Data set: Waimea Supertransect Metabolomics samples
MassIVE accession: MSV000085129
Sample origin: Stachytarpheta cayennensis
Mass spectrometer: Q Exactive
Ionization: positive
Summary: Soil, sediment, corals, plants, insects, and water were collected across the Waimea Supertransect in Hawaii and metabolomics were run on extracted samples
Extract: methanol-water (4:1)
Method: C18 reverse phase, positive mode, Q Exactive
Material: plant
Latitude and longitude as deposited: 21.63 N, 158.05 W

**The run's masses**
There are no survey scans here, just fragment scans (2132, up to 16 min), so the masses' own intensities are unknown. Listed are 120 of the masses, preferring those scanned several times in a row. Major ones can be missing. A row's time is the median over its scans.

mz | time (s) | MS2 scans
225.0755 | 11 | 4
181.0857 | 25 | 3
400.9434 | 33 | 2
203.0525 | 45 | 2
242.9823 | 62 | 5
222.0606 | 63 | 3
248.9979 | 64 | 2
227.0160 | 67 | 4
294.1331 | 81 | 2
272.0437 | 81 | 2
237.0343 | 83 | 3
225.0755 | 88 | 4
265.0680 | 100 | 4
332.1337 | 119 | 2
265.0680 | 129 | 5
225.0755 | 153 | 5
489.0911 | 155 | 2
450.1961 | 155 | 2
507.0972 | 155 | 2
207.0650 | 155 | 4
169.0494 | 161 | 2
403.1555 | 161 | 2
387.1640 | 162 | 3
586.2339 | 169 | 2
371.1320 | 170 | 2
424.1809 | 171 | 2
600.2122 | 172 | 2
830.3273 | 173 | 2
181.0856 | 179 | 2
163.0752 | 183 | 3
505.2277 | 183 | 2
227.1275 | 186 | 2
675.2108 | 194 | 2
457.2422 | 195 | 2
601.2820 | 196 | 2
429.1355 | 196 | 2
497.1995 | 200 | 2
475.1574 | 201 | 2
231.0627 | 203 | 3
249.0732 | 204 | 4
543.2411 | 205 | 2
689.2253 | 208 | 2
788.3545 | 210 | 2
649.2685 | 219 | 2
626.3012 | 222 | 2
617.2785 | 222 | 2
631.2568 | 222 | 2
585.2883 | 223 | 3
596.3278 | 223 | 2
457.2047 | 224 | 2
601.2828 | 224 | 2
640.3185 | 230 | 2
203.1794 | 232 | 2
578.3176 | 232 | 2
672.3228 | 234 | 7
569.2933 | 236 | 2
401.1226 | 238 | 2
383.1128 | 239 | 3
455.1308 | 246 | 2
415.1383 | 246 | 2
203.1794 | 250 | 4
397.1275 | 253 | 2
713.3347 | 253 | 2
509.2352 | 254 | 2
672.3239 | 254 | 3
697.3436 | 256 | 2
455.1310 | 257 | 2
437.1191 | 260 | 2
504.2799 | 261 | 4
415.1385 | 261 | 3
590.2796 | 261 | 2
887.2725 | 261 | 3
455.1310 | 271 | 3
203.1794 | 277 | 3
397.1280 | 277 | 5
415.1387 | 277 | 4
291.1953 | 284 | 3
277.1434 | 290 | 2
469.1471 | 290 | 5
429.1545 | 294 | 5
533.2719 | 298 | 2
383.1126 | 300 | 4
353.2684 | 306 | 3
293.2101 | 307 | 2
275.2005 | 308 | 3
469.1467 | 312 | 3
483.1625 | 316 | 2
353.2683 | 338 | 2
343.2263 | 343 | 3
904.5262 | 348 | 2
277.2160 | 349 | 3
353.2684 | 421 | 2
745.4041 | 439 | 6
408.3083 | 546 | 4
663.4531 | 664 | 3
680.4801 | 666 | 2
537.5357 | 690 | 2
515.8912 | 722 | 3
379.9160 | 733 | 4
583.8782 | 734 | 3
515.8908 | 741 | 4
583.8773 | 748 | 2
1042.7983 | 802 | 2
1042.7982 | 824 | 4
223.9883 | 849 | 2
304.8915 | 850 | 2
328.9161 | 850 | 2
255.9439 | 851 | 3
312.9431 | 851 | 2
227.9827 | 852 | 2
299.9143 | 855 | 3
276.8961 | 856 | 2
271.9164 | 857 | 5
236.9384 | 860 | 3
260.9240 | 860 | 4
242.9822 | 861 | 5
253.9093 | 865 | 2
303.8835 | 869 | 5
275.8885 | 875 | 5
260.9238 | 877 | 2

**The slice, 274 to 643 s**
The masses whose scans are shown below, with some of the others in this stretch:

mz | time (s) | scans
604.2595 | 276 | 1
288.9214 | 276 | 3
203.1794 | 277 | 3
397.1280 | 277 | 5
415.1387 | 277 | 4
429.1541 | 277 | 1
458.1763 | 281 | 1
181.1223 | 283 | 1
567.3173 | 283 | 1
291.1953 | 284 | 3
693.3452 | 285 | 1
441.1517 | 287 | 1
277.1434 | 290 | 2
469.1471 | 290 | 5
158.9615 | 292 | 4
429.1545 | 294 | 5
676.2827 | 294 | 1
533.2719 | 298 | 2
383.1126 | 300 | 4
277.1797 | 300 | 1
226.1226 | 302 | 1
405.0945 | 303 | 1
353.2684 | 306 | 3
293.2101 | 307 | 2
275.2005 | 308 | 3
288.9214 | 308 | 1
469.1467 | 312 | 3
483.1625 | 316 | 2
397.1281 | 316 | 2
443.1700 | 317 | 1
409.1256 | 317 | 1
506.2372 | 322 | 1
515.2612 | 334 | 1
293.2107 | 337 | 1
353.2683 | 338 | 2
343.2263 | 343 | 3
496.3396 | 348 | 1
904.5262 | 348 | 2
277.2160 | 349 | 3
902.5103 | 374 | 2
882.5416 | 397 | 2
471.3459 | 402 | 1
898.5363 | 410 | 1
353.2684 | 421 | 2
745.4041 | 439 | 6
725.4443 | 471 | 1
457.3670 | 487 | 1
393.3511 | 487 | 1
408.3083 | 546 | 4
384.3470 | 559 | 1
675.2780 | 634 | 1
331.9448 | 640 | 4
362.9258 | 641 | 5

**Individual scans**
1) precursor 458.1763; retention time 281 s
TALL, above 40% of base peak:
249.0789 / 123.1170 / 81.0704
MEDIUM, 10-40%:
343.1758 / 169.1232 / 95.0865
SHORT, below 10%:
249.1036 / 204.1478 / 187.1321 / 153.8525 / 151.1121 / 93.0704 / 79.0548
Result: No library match. Candidate ion formulas, none certain: C19H28N3O10+ 0.33. Fragments with one fitting formula: 151.1121 C10H15O+, 123.1170 C9H15+, 81.0704 C6H9+, 79.0548 C6H7+.

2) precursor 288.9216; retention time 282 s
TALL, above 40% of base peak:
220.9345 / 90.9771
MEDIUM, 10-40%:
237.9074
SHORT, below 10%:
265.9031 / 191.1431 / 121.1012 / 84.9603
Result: Reads as inorganic or metal-containing ion.

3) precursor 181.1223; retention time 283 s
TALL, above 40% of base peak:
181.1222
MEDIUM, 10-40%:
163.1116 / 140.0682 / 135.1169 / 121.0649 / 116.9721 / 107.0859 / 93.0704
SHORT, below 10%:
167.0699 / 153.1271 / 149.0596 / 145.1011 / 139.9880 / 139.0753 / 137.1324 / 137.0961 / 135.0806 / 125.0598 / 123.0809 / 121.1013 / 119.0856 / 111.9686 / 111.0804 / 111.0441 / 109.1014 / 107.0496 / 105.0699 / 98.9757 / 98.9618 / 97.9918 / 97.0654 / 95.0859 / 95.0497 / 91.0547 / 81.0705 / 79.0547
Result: [M+H]+ of C11H16O2, probably Dihydroactinidiolide, CC1(C)CCCC2(C)OC(=O)C=C12.
Peak assignments:
m/z 79.0547 C6H7+
m/z 81.0705 C6H9+
m/z 91.0547 C7H7+
m/z 93.0704 C7H9+
m/z 95.0497 C6H7O+
m/z 95.0859 C7H11+
m/z 107.0496 C7H7O+
m/z 107.0859 C8H11+
m/z 111.0441 C6H7O2+
m/z 111.0804 C7H11O+
m/z 119.0856 C9H11+
m/z 121.0649 C8H9O+
m/z 121.1013 C9H13+
m/z 123.0809 C8H11O+
m/z 125.0598 C7H9O2+
m/z 135.0806 C9H11O+
m/z 135.1169 C10H15+
m/z 139.0753 C8H11O2+
m/z 145.1011 C11H13+
m/z 153.1271 C10H17O+
m/z 163.1116 C11H15O+
m/z 181.1222 C11H17O2+ (precursor)
Structure candidates for C11H16O2 [M+H]+, most likely first:
Dihydroactinidiolide, CC1(C)CCCC2(C)OC(=O)C=C12: 0.88
something else: 0.12

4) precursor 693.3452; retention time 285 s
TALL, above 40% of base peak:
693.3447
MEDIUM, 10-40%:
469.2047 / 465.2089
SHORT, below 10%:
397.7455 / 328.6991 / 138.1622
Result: Tentative composition C34H54NaO13+. This scan alone may not settle the call.
Peak assignments:
m/z 465.2089 C22H34NaO9+
m/z 469.2047 C21H34NaO10+
m/z 693.3447 C34H54NaO13+ (precursor)

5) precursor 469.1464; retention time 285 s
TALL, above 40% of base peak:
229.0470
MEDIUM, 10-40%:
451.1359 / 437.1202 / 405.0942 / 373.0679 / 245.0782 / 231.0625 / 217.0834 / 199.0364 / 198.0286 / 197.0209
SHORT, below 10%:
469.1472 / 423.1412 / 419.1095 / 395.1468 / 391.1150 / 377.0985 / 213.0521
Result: Tentative composition C23H26NaO9+. May be an in-source fragment.
Peak assignments:
m/z 197.0209 C10H6NaO3+
m/z 198.0286 C10H7NaO3+•
m/z 199.0364 C10H8NaO3+
m/z 213.0521 C11H10NaO3+
m/z 217.0834 C11H14NaO3+
m/z 229.0470 C11H10NaO4+
m/z 231.0625 C11H12NaO4+
m/z 245.0782 C12H14NaO4+
m/z 391.1150 C21H20NaO6+
m/z 423.1412 C22H24NaO7+
m/z 437.1202 C22H22NaO8+
m/z 451.1359 C23H24NaO8+
m/z 469.1472 C23H26NaO9+ (precursor)

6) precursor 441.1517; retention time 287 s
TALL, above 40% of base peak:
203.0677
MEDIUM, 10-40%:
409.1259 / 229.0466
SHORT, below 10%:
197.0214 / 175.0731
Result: C22H26NaO8+; most likely C22H26O8 as [M+Na]+. No structure assigned. Class: Benzene and substituted derivatives. This scan alone may not settle the call.
Peak assignments:
m/z 175.0731 C9H12NaO2+
m/z 203.0677 C10H12NaO3+
m/z 229.0466 C11H10NaO4+
m/z 409.1259 C21H22NaO7+

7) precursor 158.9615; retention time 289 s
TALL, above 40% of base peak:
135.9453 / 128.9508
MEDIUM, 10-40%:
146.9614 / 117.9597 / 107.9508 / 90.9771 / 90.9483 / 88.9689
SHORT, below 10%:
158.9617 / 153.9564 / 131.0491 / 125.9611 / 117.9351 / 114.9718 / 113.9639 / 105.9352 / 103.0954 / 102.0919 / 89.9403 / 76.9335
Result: Reads as salt cluster ion.

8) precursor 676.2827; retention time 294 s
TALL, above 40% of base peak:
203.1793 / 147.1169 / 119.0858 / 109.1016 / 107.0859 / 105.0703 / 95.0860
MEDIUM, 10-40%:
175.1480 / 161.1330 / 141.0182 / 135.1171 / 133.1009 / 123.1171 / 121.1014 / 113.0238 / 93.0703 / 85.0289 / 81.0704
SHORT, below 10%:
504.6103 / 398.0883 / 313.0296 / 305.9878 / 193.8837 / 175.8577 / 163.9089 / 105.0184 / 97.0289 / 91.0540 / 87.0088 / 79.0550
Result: C30H46NO16+; most likely C30H42O16 as [M+NH4]+. No structure assigned.
Peak assignments:
m/z 79.0550 C6H7+
m/z 81.0704 C6H9+
m/z 85.0289 C4H5O2+
m/z 87.0088 C3H3O3+
m/z 91.0540 C7H7+
m/z 93.0703 C7H9+
m/z 95.0860 C7H11+
m/z 97.0289 C5H5O2+
m/z 105.0184 C3H5O4+
m/z 105.0703 C8H9+
m/z 107.0859 C8H11+
m/z 109.1016 C8H13+
m/z 113.0238 C5H5O3+
m/z 119.0858 C9H11+
m/z 121.1014 C9H13+
m/z 123.1171 C9H15+
m/z 133.1009 C10H13+
m/z 135.1171 C10H15+
m/z 141.0182 C6H5O4+
m/z 147.1169 C11H15+
m/z 161.1330 C12H17+
m/z 175.1480 C13H19+
m/z 203.1793 C15H23+

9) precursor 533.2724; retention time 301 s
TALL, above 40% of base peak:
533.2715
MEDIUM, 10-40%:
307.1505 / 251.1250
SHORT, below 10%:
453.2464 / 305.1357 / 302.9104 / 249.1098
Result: C27H42NaO9+; most likely C27H42O9 as [M+Na]+. No structure assigned.
Peak assignments:
m/z 249.1098 C12H18NaO4+
m/z 251.1250 C12H20NaO4+
m/z 305.1357 C15H22NaO5+
m/z 453.2464 C22H38NaO8+
m/z 533.2715 C27H42NaO9+ (precursor)

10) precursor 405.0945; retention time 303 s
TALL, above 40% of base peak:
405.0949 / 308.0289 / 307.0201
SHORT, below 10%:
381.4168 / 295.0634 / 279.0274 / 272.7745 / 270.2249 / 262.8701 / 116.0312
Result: Tentative composition C21H18NaO7+. This scan alone may not settle the call.

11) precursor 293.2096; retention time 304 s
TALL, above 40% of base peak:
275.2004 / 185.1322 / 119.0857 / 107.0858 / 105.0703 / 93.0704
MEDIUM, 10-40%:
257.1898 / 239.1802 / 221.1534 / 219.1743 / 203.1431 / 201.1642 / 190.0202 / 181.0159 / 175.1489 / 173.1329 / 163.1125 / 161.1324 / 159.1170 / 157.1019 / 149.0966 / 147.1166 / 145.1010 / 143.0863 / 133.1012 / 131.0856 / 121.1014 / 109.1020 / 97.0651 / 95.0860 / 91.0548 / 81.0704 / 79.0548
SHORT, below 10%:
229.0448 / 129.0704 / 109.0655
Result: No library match. Formula: undetermined. Neutral losses: H2O to 275.2004, 2 H2O to 257.1898. Fragments with one fitting formula: 161.1324 C12H17+, 159.1170 C12H15+, 147.1166 C11H15+, 145.1010 C11H13+, 133.1012 C10H13+, 131.0856 C10H11+, 121.1014 C9H13+, 119.0857 C9H11+, 107.0858 C8H11+, 105.0703 C8H9+, 97.0651 C6H9O+, 95.0860 C7H11+, 93.0704 C7H9+, 91.0548 C7H7+, 81.0704 C6H9+, 79.0548 C6H7+.

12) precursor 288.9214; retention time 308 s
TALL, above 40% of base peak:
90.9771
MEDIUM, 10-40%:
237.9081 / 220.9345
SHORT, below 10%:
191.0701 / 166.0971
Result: Reads as inorganic or metal-containing ion.

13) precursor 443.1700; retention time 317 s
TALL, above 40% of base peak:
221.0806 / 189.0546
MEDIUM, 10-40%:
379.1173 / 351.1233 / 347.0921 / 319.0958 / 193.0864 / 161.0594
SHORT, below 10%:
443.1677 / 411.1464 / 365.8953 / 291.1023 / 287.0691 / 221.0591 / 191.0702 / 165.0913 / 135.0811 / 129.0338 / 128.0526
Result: Tentative composition C24H27O8+.
Peak assignments:
m/z 135.0811 C9H11O+
m/z 161.0594 C10H9O2+
m/z 165.0913 C10H13O2+
m/z 189.0546 C11H9O3+
m/z 191.0702 C11H11O3+
m/z 193.0864 C11H13O3+
m/z 221.0591 C15H9O2+
m/z 221.0806 C12H13O4+
m/z 291.1023 C19H15O3+
m/z 347.0921 C21H15O5+
m/z 351.1233 C21H19O5+
m/z 379.1173 C22H19O6+
m/z 443.1677 C24H27O8+ (precursor)

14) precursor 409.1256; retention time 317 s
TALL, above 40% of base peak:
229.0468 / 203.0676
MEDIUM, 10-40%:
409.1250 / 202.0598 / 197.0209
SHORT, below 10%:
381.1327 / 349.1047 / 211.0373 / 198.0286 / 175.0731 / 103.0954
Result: C21H22NaO7+; most likely C21H22O7 as [M+Na]+. No structure assigned.
Peak assignments:
m/z 175.0731 C9H12NaO2+
m/z 197.0209 C10H6NaO3+
m/z 202.0598 C10H11NaO3+•
m/z 203.0676 C10H12NaO3+
m/z 211.0373 C11H8NaO3+
m/z 229.0468 C11H10NaO4+
m/z 349.1047 C19H18NaO5+
m/z 381.1327 C20H22NaO6+
m/z 409.1250 C21H22NaO7+ (precursor)

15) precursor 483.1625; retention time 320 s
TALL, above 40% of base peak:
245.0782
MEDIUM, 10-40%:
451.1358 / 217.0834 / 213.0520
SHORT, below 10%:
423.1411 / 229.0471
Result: Tentative composition C24H28NaO9+.
Peak assignments:
m/z 213.0520 C11H10NaO3+
m/z 217.0834 C11H14NaO3+
m/z 245.0782 C12H14NaO4+
m/z 423.1411 C22H24NaO7+
m/z 451.1358 C23H24NaO8+
Structure candidates for C24H28O9 [M+Na]+, most likely first:
COC(=O)C=CC1=CC2C(=O)C(OC)(OC)C1C(C(=O)OC)C2c1ccc(OC)c(OC)c1: 0.36
something else: 0.64

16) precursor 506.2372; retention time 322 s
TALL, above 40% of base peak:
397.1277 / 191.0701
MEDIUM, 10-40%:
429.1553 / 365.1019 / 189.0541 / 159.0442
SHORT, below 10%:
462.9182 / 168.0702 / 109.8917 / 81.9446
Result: C26H36NO9+; most likely C26H32O9 as [M+NH4]+. No structure assigned.
Peak assignments:
m/z 159.0442 C10H7O2+
m/z 189.0541 C11H9O3+
m/z 191.0701 C11H11O3+
m/z 429.1553 C23H25O8+

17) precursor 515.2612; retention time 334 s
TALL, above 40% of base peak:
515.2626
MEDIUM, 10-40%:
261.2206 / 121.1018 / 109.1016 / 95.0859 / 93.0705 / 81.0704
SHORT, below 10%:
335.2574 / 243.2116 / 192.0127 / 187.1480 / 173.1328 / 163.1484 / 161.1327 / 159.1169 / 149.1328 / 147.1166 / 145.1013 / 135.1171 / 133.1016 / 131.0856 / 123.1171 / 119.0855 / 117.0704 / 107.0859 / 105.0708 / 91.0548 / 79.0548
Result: Tentative composition C27H40NaO8+.
Peak assignments:
m/z 79.0548 C6H7+
m/z 81.0704 C6H9+
m/z 91.0548 C7H7+
m/z 93.0705 C7H9+
m/z 95.0859 C7H11+
m/z 105.0708 C8H9+
m/z 107.0859 C8H11+
m/z 109.1016 C8H13+
m/z 117.0704 C9H9+
m/z 119.0855 C9H11+
m/z 121.1018 C9H13+
m/z 123.1171 C9H15+
m/z 131.0856 C10H11+
m/z 133.1016 C10H13+
m/z 135.1171 C10H15+
m/z 145.1013 C11H13+
m/z 147.1166 C11H15+
m/z 149.1328 C11H17+
m/z 159.1169 C12H15+
m/z 161.1327 C12H17+
m/z 163.1484 C12H19+
m/z 173.1328 C13H17+
m/z 187.1480 C14H19+
m/z 243.2116 C18H27+
m/z 515.2626 C27H40NaO8+ (precursor)

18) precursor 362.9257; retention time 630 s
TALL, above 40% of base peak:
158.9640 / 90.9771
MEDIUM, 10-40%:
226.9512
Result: Reads as salt cluster ion.

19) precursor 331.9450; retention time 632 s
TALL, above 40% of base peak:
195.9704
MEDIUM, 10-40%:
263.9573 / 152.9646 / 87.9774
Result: Reads as inorganic or metal-containing ion.

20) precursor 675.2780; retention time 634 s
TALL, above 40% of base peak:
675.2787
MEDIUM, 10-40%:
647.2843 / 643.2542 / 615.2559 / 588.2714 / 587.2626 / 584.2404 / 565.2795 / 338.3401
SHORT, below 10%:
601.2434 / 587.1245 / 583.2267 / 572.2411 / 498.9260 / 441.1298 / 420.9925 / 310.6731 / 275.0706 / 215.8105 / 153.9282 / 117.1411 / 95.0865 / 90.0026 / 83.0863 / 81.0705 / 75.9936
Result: C37H40N4NaO7+; most likely C37H40N4O7 as [M+Na]+. No structure assigned.
Peak assignments:
m/z 81.0705 C6H9+
m/z 83.0863 C6H11+
m/z 95.0865 C7H11+
m/z 275.0706 C18H11O3+
m/z 441.1298 C23H20N3NaO5+•
m/z 587.2626 C34H36N4NaO4+
m/z 643.2542 C36H36N4NaO6+
m/z 647.2843 C36H40N4NaO6+
m/z 675.2787 C37H40N4NaO7+ (precursor)
Structure candidates for C37H40N4O7 [M+Na]+, most likely first:
C=Cc1c(C)c2cc3nc(c4c5nc(cc6[nH]c(cc1[nH]2)c(C)c6CC)C(C)=C5C(=O)OC4(OC)C(=O)OC)C(CCC(=O)OC)C3C: 0.17
C=CC1=C(C)C2=NC1=CC1=NC(=C(CC)C1=CO)C=C1N=C(C(CC(=O)OC)=C3NC(=C2)C(C)C3CCC(=O)OC)C(C(=O)OC)=C1C: 0.05
C=Cc1c(C)c2cc3nc(c(C(=O)C(=O)OC)c4nc(cc5[nH]c(cc1[nH]2)c(C)c5CC)C(C)=C4C(=O)OC)C(CCC(=O)OC)C3C (in silico): 0.04
something else: 0.74

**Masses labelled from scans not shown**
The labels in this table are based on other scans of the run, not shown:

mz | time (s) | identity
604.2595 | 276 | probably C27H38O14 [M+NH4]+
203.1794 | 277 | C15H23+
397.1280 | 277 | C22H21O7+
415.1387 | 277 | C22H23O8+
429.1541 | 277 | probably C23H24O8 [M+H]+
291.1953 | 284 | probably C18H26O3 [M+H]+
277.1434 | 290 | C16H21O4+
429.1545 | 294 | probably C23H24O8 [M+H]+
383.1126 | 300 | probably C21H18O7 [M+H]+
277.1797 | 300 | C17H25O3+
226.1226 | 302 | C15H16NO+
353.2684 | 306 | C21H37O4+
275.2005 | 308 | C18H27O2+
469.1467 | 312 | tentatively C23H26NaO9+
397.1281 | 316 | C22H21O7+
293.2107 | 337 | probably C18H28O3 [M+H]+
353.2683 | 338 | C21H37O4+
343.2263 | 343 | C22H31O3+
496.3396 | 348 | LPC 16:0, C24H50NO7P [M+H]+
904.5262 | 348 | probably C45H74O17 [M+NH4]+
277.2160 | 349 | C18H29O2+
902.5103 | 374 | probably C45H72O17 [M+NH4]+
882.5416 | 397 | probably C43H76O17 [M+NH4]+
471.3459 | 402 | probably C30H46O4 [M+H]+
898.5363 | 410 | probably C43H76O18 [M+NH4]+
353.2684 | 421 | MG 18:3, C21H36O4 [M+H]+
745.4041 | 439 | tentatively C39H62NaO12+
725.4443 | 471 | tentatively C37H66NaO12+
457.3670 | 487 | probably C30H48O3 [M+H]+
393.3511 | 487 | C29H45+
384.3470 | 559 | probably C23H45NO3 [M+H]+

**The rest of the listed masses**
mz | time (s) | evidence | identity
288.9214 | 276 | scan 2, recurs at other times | probably an inorganic or metal-containing ion (perhaps background, or a peak's tail)
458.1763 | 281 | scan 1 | no label
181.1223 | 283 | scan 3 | likely Dihydroactinidiolide, C11H16O2 [M+H]+
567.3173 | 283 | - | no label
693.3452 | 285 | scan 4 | tentatively C34H54NaO13+
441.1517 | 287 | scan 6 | probably C22H26O8 [M+Na]+
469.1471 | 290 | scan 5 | tentatively C23H26NaO9+
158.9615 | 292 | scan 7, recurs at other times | probably a salt cluster ion (perhaps background, or a peak's tail)
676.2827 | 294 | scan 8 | probably C30H42O16 [M+NH4]+
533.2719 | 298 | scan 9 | probably C27H42O9 [M+Na]+
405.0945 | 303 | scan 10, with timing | probably [M+Na]+ of the molecule that gives 383.1126 (C21H18O7)
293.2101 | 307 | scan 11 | no label
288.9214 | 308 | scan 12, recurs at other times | probably an inorganic or metal-containing ion (perhaps background, or a peak's tail)
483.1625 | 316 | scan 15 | tentatively C24H28NaO9+
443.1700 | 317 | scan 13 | tentatively C24H27O8+
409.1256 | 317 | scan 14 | probably C21H22O7 [M+Na]+
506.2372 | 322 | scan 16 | probably C26H32O9 [M+NH4]+
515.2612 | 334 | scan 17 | tentatively C27H40NaO8+
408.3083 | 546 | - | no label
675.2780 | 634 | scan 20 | probably C37H40N4O7 [M+Na]+
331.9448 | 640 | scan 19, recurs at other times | probably an inorganic or metal-containing ion (perhaps background, or a peak's tail)
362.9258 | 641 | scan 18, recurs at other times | probably a salt cluster ion (perhaps background, or a peak's tail)

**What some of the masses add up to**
- At 300 s, 2 masses probably come from one molecule, C21H18O7: 383.1126 [M+H]+ and 405.0945 [M+Na]+.